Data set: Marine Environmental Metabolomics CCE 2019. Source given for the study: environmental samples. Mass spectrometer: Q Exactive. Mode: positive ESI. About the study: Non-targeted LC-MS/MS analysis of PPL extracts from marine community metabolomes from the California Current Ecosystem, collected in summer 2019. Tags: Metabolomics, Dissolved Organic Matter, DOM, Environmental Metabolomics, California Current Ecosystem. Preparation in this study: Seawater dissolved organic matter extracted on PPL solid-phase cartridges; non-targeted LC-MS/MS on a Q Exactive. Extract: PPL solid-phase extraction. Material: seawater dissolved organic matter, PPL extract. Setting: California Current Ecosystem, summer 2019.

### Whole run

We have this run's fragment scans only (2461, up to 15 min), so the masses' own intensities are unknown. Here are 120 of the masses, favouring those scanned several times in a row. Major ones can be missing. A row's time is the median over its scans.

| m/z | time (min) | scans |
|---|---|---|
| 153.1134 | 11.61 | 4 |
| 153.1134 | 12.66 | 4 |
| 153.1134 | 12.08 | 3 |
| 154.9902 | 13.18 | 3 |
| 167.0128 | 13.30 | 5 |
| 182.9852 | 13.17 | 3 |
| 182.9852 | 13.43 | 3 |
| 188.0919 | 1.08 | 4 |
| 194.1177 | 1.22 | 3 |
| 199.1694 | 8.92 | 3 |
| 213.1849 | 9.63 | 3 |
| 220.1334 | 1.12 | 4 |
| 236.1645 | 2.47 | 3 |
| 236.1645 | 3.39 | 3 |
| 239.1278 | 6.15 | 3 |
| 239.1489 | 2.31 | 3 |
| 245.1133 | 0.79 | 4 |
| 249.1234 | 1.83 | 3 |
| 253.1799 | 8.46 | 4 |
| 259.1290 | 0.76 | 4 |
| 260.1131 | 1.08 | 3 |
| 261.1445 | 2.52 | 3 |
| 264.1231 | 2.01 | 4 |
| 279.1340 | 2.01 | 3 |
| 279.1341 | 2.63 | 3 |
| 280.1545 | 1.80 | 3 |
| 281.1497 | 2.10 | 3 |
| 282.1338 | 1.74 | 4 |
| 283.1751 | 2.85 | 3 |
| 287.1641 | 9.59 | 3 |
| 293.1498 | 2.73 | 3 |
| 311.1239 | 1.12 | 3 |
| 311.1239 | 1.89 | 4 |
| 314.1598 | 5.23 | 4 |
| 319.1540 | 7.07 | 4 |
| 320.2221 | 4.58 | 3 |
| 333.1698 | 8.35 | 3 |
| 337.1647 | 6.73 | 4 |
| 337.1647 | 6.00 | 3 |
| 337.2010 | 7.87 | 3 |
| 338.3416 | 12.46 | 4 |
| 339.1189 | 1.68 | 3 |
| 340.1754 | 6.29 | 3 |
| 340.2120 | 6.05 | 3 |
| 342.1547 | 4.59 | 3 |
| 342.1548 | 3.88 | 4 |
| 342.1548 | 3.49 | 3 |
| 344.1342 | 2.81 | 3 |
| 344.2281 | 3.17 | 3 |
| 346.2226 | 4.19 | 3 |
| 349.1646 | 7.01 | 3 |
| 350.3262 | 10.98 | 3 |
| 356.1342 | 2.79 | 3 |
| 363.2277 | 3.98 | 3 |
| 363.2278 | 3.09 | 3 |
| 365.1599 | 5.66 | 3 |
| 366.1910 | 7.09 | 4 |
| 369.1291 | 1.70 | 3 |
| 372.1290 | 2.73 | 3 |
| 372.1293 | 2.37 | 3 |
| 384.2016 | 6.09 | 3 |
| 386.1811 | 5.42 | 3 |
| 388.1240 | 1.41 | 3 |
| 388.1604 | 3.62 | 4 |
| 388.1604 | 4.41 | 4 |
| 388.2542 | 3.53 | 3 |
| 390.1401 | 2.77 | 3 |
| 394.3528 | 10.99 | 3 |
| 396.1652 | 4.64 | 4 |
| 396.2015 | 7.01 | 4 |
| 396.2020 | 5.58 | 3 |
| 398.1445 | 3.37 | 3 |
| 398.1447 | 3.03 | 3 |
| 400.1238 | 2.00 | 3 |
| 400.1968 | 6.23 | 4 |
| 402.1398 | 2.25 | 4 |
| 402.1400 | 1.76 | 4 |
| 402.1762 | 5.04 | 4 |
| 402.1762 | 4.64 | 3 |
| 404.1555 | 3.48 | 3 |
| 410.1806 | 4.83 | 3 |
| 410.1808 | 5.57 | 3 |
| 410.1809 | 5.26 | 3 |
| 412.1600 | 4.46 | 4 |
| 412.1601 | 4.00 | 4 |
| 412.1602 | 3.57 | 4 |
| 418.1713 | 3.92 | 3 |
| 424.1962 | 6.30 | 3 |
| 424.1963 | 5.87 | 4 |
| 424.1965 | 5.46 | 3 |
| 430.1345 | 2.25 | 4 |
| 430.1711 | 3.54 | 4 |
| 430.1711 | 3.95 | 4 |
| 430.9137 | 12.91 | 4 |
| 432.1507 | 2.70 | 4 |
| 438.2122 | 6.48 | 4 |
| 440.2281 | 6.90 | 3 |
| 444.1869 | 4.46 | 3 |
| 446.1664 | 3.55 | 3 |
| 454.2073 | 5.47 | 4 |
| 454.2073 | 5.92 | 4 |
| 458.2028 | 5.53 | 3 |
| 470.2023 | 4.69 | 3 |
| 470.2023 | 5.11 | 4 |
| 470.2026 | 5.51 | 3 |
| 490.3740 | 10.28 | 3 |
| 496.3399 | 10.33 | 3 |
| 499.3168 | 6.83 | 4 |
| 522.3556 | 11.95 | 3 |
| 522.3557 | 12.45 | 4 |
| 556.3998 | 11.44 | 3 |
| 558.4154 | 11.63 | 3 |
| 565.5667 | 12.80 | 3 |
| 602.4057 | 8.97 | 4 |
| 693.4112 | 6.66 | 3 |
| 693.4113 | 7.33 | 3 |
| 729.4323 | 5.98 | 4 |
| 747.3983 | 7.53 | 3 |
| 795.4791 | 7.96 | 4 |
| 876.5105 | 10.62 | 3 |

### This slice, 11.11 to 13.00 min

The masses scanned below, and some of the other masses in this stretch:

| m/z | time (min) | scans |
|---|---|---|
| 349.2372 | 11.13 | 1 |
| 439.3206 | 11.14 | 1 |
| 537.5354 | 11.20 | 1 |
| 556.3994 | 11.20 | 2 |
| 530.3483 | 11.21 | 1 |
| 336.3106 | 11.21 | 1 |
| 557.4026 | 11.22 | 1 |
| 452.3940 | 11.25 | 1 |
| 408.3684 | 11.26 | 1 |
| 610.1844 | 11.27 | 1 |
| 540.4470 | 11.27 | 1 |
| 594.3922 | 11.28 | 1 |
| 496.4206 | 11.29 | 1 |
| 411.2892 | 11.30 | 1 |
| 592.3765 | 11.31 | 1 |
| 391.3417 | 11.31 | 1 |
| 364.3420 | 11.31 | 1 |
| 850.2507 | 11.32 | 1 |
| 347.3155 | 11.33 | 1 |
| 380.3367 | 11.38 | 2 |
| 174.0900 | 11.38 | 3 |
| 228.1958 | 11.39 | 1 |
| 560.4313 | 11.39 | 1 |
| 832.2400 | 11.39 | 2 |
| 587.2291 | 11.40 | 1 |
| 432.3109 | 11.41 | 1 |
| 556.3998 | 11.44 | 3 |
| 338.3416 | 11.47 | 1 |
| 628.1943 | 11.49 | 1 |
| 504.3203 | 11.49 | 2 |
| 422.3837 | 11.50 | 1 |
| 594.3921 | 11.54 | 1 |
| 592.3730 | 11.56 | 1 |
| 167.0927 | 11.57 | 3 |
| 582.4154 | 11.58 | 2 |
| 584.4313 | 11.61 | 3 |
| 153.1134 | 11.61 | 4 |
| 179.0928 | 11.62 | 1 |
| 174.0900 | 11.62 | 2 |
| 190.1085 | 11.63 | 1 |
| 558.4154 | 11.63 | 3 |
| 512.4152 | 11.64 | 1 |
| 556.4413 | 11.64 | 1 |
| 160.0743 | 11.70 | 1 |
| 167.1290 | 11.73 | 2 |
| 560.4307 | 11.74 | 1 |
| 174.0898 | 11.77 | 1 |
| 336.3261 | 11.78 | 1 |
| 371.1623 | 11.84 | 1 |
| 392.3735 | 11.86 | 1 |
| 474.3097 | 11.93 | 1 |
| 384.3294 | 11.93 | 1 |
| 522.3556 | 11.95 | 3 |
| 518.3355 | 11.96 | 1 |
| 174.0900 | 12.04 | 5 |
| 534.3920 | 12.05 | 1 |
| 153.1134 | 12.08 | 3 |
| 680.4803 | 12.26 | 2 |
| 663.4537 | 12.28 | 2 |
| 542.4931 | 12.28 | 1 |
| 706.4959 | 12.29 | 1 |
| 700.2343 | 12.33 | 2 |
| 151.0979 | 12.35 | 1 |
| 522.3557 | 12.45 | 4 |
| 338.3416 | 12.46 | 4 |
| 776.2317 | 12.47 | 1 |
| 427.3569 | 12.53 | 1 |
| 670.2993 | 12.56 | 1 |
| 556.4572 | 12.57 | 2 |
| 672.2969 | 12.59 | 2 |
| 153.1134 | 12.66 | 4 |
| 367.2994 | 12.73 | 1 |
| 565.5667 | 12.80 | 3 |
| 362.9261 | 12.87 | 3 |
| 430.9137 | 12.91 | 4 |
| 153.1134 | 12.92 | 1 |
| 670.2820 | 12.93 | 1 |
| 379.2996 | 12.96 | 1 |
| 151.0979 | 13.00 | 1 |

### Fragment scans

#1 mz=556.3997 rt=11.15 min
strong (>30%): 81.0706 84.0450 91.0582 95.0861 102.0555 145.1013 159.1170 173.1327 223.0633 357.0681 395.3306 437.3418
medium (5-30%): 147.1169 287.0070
Likely formula C34H53NO5 ([M+H]+, ion C34H54NO5+). Estimated probability 0.82.
Fragment ions: 437.3418: C30H45O2+ (C4H9NO3 lost) | 223.0633: C14H9NO2+• | 173.1327: C13H17+ | 159.1170: C12H15+ | 147.1169: C11H15+ | 102.0555: C4H8NO2+ | 95.0861: C7H11+ | 84.0450: C4H6NO+ | 81.0706: C6H9+

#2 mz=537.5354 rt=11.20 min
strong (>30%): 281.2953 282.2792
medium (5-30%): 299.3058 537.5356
Composition C34H69N2O2+; not identified further.

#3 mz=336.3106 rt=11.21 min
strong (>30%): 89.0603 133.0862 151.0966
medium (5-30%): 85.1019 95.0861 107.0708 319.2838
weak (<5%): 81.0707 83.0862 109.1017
Likely Triethylene Glycol Monododecyl Ether, CCCCCCCCCCCCOCCOCCOCCO or a close isomer (C18H38O4, [M+NH4]+). Estimated probability 0.72.
Fragment ions: 151.0966: C6H15O4+ (C12H27N lost) | 107.0708: C4H11O3+ | 95.0861: C7H11+ | 85.1019: C6H13+

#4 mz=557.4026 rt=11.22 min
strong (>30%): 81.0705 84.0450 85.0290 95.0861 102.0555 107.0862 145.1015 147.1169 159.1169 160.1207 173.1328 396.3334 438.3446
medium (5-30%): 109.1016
Likely formula C34H53NO5 ([M+H]+, ion C34H54NO5+). What was isolated is the M+1 isotope of that ion. Estimated probability 0.73.

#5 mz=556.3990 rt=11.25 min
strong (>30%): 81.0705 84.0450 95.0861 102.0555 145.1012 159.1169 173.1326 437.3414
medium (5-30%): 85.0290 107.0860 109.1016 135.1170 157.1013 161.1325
Likely formula C34H53NO5 ([M+H]+, ion C34H54NO5+). Estimated probability 0.86.
Fragment ions: 173.1326: C13H17+ | 161.1325: C12H17+ | 159.1169: C12H15+ | 157.1013: C12H13+ | 135.1170: C10H15+ | 109.1016: C8H13+ | 107.0860: C8H11+ | 102.0555: C4H8NO2+ | 95.0861: C7H11+ | 85.0290: C4H5O2+ | 84.0450: C4H6NO+ | 81.0705: C6H9+

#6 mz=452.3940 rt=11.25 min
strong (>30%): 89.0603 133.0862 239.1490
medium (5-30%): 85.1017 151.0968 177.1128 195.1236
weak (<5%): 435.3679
Likely CCCCCCCCCCCCCCOCCOCCOCCOCCOCCO or a close isomer (C24H50O6, [M+NH4]+). Estimated probability 0.74.
Fragment ions: 239.1490: C10H23O6+ | 195.1236: C8H19O5+ | 151.0968: C6H15O4+ | 85.1017: C6H13+

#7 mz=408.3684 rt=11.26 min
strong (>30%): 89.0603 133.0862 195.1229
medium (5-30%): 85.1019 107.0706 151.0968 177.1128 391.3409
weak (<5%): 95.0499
Tentatively 2-[2-[2-(2-tetradecoxyethoxy)ethoxy]ethoxy]ethanol, CCCCCCCCCCCCCCOCCOCCOCCOCCO or a related isomer (C22H46O5, [M+NH4]+). Estimated probability 0.63.
Fragment ions: 195.1229: C8H19O5+ | 151.0968: C6H15O4+ | 107.0706: C4H11O3+ | 85.1019: C6H13+

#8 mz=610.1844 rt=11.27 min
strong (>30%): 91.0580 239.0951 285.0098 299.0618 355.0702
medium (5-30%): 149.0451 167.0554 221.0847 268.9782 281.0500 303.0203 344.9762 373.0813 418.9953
Reads as siloxane background ion. Estimated probability 0.95.

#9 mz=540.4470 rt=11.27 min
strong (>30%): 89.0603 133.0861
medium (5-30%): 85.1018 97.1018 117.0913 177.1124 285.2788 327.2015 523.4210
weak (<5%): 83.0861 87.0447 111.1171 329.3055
Tentatively CCCCCCCCCCCCCCOCCOCCOCCOCCOCCOCCOCCO or a related isomer (C28H58O8, [M+NH4]+). Estimated probability 0.53.
Fragment ions: 523.4210: C28H59O8+ (NH3 lost) | 117.0913: C6H13O2+ | 97.1018: C7H13+ | 85.1018: C6H13+ | 83.0861: C6H11+

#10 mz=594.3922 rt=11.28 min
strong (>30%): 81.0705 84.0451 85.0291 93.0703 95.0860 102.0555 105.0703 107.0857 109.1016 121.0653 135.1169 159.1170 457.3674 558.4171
Neutral losses: HCl to 558.4171. Low-mass fragments fit 159.1170 C12H15+, 135.1169 C10H15+, 121.0653 C8H9O+, 109.1016 C8H13+, 107.0857 C8H11+, 105.0703 C8H9+, 102.0555 C4H8NO2+, 95.0860 C7H11+, 93.0703 C7H9+, 85.0291 C4H5O2+, 84.0451 C4H6NO+, 81.0705 C6H9+. Possible markers: 84.0451 (glutamate or glutamine fragment).

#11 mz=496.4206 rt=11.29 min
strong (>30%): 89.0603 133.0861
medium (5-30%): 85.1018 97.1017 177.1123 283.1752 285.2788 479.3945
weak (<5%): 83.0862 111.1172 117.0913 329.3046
Tentatively 3,6,9,12,15,18-Hexaoxadotriacontan-1-ol, CCCCCCCCCCCCCCOCCOCCOCCOCCOCCOCCO or a related isomer (C26H54O7, [M+NH4]+). Estimated probability 0.59. Likely class: Organooxygen compounds.
Fragment ions: 479.3945: C26H55O7+ (NH3 lost) | 97.1017: C7H13+ | 85.1018: C6H13+

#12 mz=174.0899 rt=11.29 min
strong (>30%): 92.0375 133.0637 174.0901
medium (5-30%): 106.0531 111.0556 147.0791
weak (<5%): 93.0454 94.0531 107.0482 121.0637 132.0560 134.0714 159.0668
Neutral losses: HCN to 147.0791. Low-mass fragments fit 134.0714 C7H8N3+, 132.0560 C7H6N3+.

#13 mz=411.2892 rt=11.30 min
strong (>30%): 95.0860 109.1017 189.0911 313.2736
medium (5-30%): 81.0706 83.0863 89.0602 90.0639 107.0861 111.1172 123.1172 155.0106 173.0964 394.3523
Composition C27H39O3+; not identified further. Estimated probability 1.00.
Fragment ions: 189.0911: C12H13O2+ | 173.0964: C12H13O+ | 123.1172: C9H15+ | 111.1172: C8H15+ | 109.1017: C8H13+ | 107.0861: C8H11+ | 95.0860: C7H11+ | 83.0863: C6H11+ | 81.0706: C6H9+
Possible structures for C27H40O4 [M+H-H2O]+ (probability): CC(=O)OC1CC2C3(C)CCCC(C)(C)C3CCC2(C)C2CC=C(C=O)C(C=O)C12C, p=12% | something else, p=88%

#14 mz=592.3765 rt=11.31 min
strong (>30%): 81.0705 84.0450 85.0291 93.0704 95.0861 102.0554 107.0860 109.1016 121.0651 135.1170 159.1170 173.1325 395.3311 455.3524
Candidate ion formulas, none certain: C33H55NO6P+ 0.61. Assuming C33H55NO6P+: fragment formulas: 395.3311 C21H48O4P+, 173.1325 C13H17+, 159.1170 C12H15+, 135.1170 C10H15+, 121.0651 C8H9O+, 109.1016 C8H13+, 107.0860 C8H11+, 102.0554 C4H8NO2+, 95.0861 C7H11+, 93.0704 C7H9+, 85.0291 C4H5O2+, 84.0450 C4H6NO+, 81.0705 C6H9+.

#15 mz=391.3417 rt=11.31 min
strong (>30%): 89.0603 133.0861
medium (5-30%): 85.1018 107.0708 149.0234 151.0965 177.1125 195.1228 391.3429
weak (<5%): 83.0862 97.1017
Elutes with scan 7, and together they fit one molecule, C22H46O5, as [M+NH4]+ there and [M+H]+ here. Likely 2-[2-[2-(2-tetradecoxyethoxy)ethoxy]ethoxy]ethanol, CCCCCCCCCCCCCCOCCOCCOCCOCCO or a close isomer (C22H46O5, [M+H]+). Estimated probability 0.71. Likely class: Organooxygen compounds.
Fragment ions: 391.3429: precursor | 195.1228: C8H19O5+ (C14H28 lost) | 151.0965: C6H15O4+ | 107.0708: C4H11O3+ | 85.1018: C6H13+

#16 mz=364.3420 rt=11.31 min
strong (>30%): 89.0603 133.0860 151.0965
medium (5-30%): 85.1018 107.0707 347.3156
Tentatively 2-[2-(2-tetradecoxyethoxy)ethoxy]ethanol, CCCCCCCCCCCCCCOCCOCCOCCO or a related isomer (C20H42O4, [M+NH4]+). Estimated probability 0.61.
Fragment ions: 151.0965: C6H15O4+ | 107.0707: C4H11O3+ | 85.1018: C6H13+

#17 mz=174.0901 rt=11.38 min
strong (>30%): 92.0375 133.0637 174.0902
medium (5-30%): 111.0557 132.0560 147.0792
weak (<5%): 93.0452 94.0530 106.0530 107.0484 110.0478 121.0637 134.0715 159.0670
Neutral losses: HCN to 147.0792. Low-mass fragments fit 159.0670 C8H7N4+, 134.0715 C7H8N3+, 132.0560 C7H6N3+.

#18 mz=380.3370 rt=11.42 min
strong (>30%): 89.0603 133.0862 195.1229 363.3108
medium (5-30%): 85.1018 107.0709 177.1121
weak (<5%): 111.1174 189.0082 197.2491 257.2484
Likely 3,6,9,12-Tetraoxatetracosan-1-ol, CCCCCCCCCCCCOCCOCCOCCOCCO or a close isomer (C20H42O5, [M+NH4]+). Estimated probability 0.82.
Fragment ions: 363.3108: C20H43O5+ (NH3 lost) | 195.1229: C8H19O5+ (C12H27N lost) | 111.1174: C8H15+ | 107.0709: C4H11O3+ | 85.1018: C6H13+

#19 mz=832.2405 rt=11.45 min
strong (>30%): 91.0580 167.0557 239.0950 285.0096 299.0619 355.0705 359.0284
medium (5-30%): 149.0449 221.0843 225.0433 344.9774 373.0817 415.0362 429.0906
Reads as siloxane background ion. Estimated probability 0.95.

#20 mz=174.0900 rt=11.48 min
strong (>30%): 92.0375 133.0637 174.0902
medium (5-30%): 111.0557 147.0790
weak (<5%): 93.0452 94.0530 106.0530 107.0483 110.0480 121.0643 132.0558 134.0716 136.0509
Neutral losses: HCN to 147.0790. Low-mass fragments fit 134.0716 C7H8N3+, 132.0558 C7H6N3+.

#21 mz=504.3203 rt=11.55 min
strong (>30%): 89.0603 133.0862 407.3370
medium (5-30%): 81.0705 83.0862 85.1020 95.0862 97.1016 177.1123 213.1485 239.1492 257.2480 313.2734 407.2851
Likely C12-alkyl-5-ethoxy-sulfate, CCCCCCCCCCCCOCCOCCOCCOCCOCCOS(=O)(=O)O or a close isomer (C22H46O9S, [M+NH4]+). Estimated probability 0.72.
Fragment ions: 407.3370: C22H47O6+ (H3NO3S lost) | 407.2851: C21H43O5S+ | 257.2480: C16H33O2+ | 239.1492: C10H23O6+ | 213.1485: C12H21O3+ | 177.1123: C8H17O4+ | 97.1016: C7H13+ | 95.0862: C7H11+ | 89.0603: C4H9O2+ | 85.1020: C6H13+ | 83.0862: C6H11+ | 81.0705: C6H9+

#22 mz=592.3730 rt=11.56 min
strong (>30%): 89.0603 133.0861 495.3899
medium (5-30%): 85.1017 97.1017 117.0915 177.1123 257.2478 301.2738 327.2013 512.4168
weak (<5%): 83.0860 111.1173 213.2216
Tentatively CCCCCCCCCCCCOCCOCCOCCOCCOCCOCCOCCOS(=O)(=O)O or a related isomer (C26H54O11S, [M+NH4]+). Estimated probability 0.57. Likely class: Organic sulfuric acids and derivatives.
Fragment ions: 495.3899: C26H55O8+ (H3NO3S lost) | 257.2478: C16H33O2+ | 177.1123: C8H17O4+ | 117.0915: C6H13O2+ | 97.1017: C7H13+ | 89.0603: C4H9O2+ | 85.1017: C6H13+

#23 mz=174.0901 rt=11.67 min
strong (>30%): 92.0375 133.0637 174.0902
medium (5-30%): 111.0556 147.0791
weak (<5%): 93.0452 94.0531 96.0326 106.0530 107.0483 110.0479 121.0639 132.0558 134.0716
Neutral losses: HCN to 147.0791. Low-mass fragments fit 134.0716 C7H8N3+, 132.0558 C7H6N3+.

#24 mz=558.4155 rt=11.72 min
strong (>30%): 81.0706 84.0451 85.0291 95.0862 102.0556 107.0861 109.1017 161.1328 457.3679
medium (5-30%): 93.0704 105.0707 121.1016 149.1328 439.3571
Composition C34H56NO5+; not identified further. Estimated probability 0.96.
Fragment ions: 161.1328: C12H17+ | 149.1328: C11H17+ | 109.1017: C8H13+ | 107.0861: C8H11+ | 105.0707: C8H9+ | 102.0556: C4H8NO2+ | 95.0862: C7H11+ | 93.0704: C7H9+ | 85.0291: C4H5O2+ | 84.0451: C4H6NO+ | 81.0706: C6H9+

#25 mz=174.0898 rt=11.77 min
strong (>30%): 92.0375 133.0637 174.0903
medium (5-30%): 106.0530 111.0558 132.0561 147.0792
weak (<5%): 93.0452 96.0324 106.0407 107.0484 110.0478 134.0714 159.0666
Neutral losses: HCN to 147.0792. Low-mass fragments fit 134.0714 C7H8N3+, 132.0561 C7H6N3+.

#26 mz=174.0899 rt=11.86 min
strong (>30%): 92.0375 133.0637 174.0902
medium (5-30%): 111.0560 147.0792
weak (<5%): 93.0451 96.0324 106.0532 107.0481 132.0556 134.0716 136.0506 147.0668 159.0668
Neutral losses: HCN to 147.0792. Low-mass fragments fit 147.0668 C7H7N4+, 134.0716 C7H8N3+, 132.0556 C7H6N3+, 111.0560 C5H7N2O+.

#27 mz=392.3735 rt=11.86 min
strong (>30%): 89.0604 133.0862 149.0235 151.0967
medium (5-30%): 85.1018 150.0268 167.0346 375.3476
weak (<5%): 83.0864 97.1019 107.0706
Likely formula C22H46O4 ([M+NH4]+, ion C22H50NO4+). Estimated probability 0.92.
Fragment ions: 375.3476: C22H47O4+ (NH3 lost) | 151.0967: C6H15O4+ | 107.0706: C4H11O3+ | 85.1018: C6H13+
Possible structures for C22H46O4 [M+NH4]+ (probability): 2-[2-(2-hexadecoxyethoxy)ethoxy]ethanol, CCCCCCCCCCCCCCCCOCCOCCOCCO, p=52% | 2-[2-[2-(2-hexyldecoxy)ethoxy]ethoxy]ethanol, CCCCCCCCC(CCCCCC)COCCOCCOCCO, p=4% | CC(C)CCCCCCCCCCCCCOCCOCCOCCO (in silico), p=3% | something else, p=41%

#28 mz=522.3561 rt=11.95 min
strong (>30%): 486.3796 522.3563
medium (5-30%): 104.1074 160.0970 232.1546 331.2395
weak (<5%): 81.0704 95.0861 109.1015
Low-mass fragments fit 160.0970 C7H14NO3+, 104.1074 C5H14NO+.

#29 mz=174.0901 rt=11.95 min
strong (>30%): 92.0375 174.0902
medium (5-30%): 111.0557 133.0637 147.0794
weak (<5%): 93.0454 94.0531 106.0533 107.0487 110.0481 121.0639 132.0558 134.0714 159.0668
Neutral losses: HCN to 147.0794. Low-mass fragments fit 134.0714 C7H8N3+, 132.0558 C7H6N3+.

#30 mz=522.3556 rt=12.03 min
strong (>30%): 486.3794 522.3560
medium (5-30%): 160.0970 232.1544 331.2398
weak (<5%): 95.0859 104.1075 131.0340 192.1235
Low-mass fragments fit 160.0970 C7H14NO3+, 104.1075 C5H14NO+.

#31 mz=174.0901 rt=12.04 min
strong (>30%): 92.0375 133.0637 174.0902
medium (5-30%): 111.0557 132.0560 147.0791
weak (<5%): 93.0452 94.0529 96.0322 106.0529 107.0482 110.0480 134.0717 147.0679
Neutral losses: HCN to 147.0791. Low-mass fragments fit 134.0717 C7H8N3+, 132.0560 C7H6N3+.

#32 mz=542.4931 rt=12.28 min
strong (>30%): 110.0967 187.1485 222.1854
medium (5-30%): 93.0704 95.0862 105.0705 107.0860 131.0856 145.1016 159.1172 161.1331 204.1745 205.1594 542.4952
Low-mass fragments fit 161.1331 C12H17+, 159.1172 C12H15+, 131.0856 C10H11+, 110.0967 C7H12N+, 107.0860 C8H11+, 105.0705 C8H9+, 95.0862 C7H11+, 93.0704 C7H9+.

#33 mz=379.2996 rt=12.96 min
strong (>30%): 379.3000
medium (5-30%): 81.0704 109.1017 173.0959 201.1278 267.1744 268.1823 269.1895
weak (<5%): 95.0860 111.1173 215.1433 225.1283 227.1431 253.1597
Composition C27H39O+; not identified further. Estimated probability 0.90.
Fragment ions: 379.3000: precursor | 268.1823: C19H24O+• | 253.1597: C18H21O+ (C9H18 lost) | 227.1431: C16H19O+ (C11H20 lost) | 225.1283: C16H17O+ (C11H22 lost) | 215.1433: C15H19O+ (C12H20 lost) | 201.1278: C14H17O+ (C13H22 lost) | 173.0959: C12H13O+ | 111.1173: C8H15+ | 109.1017: C8H13+ | 95.0860: C7H11+ | 81.0704: C6H9+

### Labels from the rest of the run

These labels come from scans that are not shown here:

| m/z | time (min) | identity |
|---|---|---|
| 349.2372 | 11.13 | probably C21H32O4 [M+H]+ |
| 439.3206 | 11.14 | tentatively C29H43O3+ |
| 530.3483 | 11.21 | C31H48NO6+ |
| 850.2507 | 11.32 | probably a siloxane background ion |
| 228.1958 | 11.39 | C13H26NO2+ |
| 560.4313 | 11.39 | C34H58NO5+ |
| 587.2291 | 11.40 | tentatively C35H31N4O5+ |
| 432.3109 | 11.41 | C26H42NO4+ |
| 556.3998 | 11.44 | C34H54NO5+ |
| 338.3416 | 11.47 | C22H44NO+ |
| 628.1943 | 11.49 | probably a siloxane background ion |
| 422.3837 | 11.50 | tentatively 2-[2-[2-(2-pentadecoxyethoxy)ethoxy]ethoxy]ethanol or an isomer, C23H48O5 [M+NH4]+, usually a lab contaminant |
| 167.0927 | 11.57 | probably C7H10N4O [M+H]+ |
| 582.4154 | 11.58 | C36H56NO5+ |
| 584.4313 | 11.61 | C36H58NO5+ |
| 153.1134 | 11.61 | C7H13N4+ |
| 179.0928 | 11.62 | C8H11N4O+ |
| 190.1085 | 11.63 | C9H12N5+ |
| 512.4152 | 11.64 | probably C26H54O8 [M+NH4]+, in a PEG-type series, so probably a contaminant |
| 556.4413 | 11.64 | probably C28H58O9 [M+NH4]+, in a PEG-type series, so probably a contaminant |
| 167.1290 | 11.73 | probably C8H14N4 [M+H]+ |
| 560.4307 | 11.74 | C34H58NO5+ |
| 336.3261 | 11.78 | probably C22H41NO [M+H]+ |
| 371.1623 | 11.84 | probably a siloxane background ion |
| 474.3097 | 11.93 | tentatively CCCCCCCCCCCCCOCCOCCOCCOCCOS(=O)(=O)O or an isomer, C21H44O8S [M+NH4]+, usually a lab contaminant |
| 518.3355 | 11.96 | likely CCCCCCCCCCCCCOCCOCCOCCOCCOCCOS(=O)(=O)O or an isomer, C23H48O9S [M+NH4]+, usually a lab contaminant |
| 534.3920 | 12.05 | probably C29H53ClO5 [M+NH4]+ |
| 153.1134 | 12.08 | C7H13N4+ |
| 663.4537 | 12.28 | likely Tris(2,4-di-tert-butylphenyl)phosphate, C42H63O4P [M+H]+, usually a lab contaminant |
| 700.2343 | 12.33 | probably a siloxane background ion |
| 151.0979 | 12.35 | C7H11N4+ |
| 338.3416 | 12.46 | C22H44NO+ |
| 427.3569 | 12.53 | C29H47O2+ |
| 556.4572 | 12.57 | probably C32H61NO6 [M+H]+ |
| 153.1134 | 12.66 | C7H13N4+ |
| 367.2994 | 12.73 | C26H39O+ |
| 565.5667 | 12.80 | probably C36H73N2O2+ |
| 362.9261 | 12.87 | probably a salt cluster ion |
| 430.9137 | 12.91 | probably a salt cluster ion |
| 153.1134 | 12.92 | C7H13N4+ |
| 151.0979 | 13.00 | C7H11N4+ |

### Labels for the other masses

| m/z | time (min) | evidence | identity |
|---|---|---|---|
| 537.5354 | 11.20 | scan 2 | probably C34H69N2O2+ |
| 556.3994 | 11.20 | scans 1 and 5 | probably C34H53NO5 [M+H]+ |
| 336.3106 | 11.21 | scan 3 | likely Triethylene Glycol Monododecyl Ether or an isomer, C18H38O4 [M+NH4]+, usually a lab contaminant |
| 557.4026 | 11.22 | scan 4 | perhaps an isotope peak of C34H54NO5+ |
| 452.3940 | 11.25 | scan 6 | likely CCCCCCCCCCCCCCOCCOCCOCCOCCOCCO or an isomer, C24H50O6 [M+NH4]+, usually a lab contaminant |
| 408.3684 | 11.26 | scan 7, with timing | probably [M+NH4]+ of the molecule that gives 391.3417 (C22H46O5), usually a lab contaminant |
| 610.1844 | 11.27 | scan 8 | probably a siloxane background ion |
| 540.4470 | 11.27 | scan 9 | tentatively CCCCCCCCCCCCCCOCCOCCOCCOCCOCCOCCOCCO or an isomer, C28H58O8 [M+NH4]+, usually a lab contaminant |
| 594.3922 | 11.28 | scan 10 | unknown |
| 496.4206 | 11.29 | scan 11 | tentatively 3,6,9,12,15,18-Hexaoxadotriacontan-1-ol or an isomer, C26H54O7 [M+NH4]+, usually a lab contaminant |
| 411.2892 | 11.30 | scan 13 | C27H39O3+ |
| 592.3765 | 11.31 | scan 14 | unknown |
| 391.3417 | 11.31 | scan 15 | likely 2-[2-[2-(2-tetradecoxyethoxy)ethoxy]ethoxy]ethanol or an isomer, C22H46O5 [M+H]+, usually a lab contaminant |
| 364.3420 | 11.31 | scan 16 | tentatively 2-[2-(2-tetradecoxyethoxy)ethoxy]ethanol or an isomer, C20H42O4 [M+NH4]+, usually a lab contaminant |
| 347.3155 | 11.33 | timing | probably [M+H]+ of the molecule that gives 364.3420 (tentatively 2-[2-(2-tetradecoxyethoxy)ethoxy]ethanol or an isomer), usually a lab contaminant |
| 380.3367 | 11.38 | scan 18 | likely 3,6,9,12-Tetraoxatetracosan-1-ol or an isomer, C20H42O5 [M+NH4]+, usually a lab contaminant |
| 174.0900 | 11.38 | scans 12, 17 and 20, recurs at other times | unknown (perhaps background, or a peak's tail) |
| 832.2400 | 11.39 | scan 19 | probably a siloxane background ion |
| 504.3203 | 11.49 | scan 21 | likely C12-alkyl-5-ethoxy-sulfate or an isomer, C22H46O9S [M+NH4]+, usually a lab contaminant |
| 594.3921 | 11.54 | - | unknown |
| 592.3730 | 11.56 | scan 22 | tentatively CCCCCCCCCCCCOCCOCCOCCOCCOCCOCCOCCOS(=O)(=O)O or an isomer, C26H54O11S [M+NH4]+, usually a lab contaminant |
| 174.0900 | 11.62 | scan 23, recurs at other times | unknown (perhaps background, or a peak's tail) |
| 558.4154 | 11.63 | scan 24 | C34H56NO5+ |
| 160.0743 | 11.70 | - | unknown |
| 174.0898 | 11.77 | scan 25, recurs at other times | unknown (perhaps background, or a peak's tail) |
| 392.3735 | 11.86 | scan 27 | probably C22H46O4 [M+NH4]+ |
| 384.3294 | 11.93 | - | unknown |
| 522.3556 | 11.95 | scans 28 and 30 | unknown |
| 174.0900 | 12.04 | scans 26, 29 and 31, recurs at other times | unknown (perhaps background, or a peak's tail) |
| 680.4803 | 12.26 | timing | probably [M+NH4]+ of the molecule that gives 663.4537 (likely Tris(2,4-di-tert-butylphenyl)phosphate), usually a lab contaminant |
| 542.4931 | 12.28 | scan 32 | unknown |
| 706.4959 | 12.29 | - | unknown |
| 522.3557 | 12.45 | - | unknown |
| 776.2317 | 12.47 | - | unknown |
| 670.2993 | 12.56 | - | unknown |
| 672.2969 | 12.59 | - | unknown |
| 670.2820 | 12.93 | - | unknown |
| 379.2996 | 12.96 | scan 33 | C27H39O+ |

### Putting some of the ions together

- At 11.31 min, 2 masses probably come from one molecule, likely 2-[2-[2-(2-tetradecoxyethoxy)ethoxy]ethoxy]ethanol or an isomer (C22H46O5), usually a lab contaminant: 391.3417 [M+H]+ and 408.3684 [M+NH4]+.
- At 11.31 min, 2 masses probably come from one molecule, tentatively 2-[2-(2-tetradecoxyethoxy)ethoxy]ethanol or an isomer (C20H42O4), usually a lab contaminant: 364.3420 [M+NH4]+ and 347.3155 [M+H]+.
- At 12.28 min, 2 masses probably come from one molecule, likely Tris(2,4-di-tert-butylphenyl)phosphate (C42H63O4P), usually a lab contaminant: 663.4537 [M+H]+ and 680.4803 [M+NH4]+.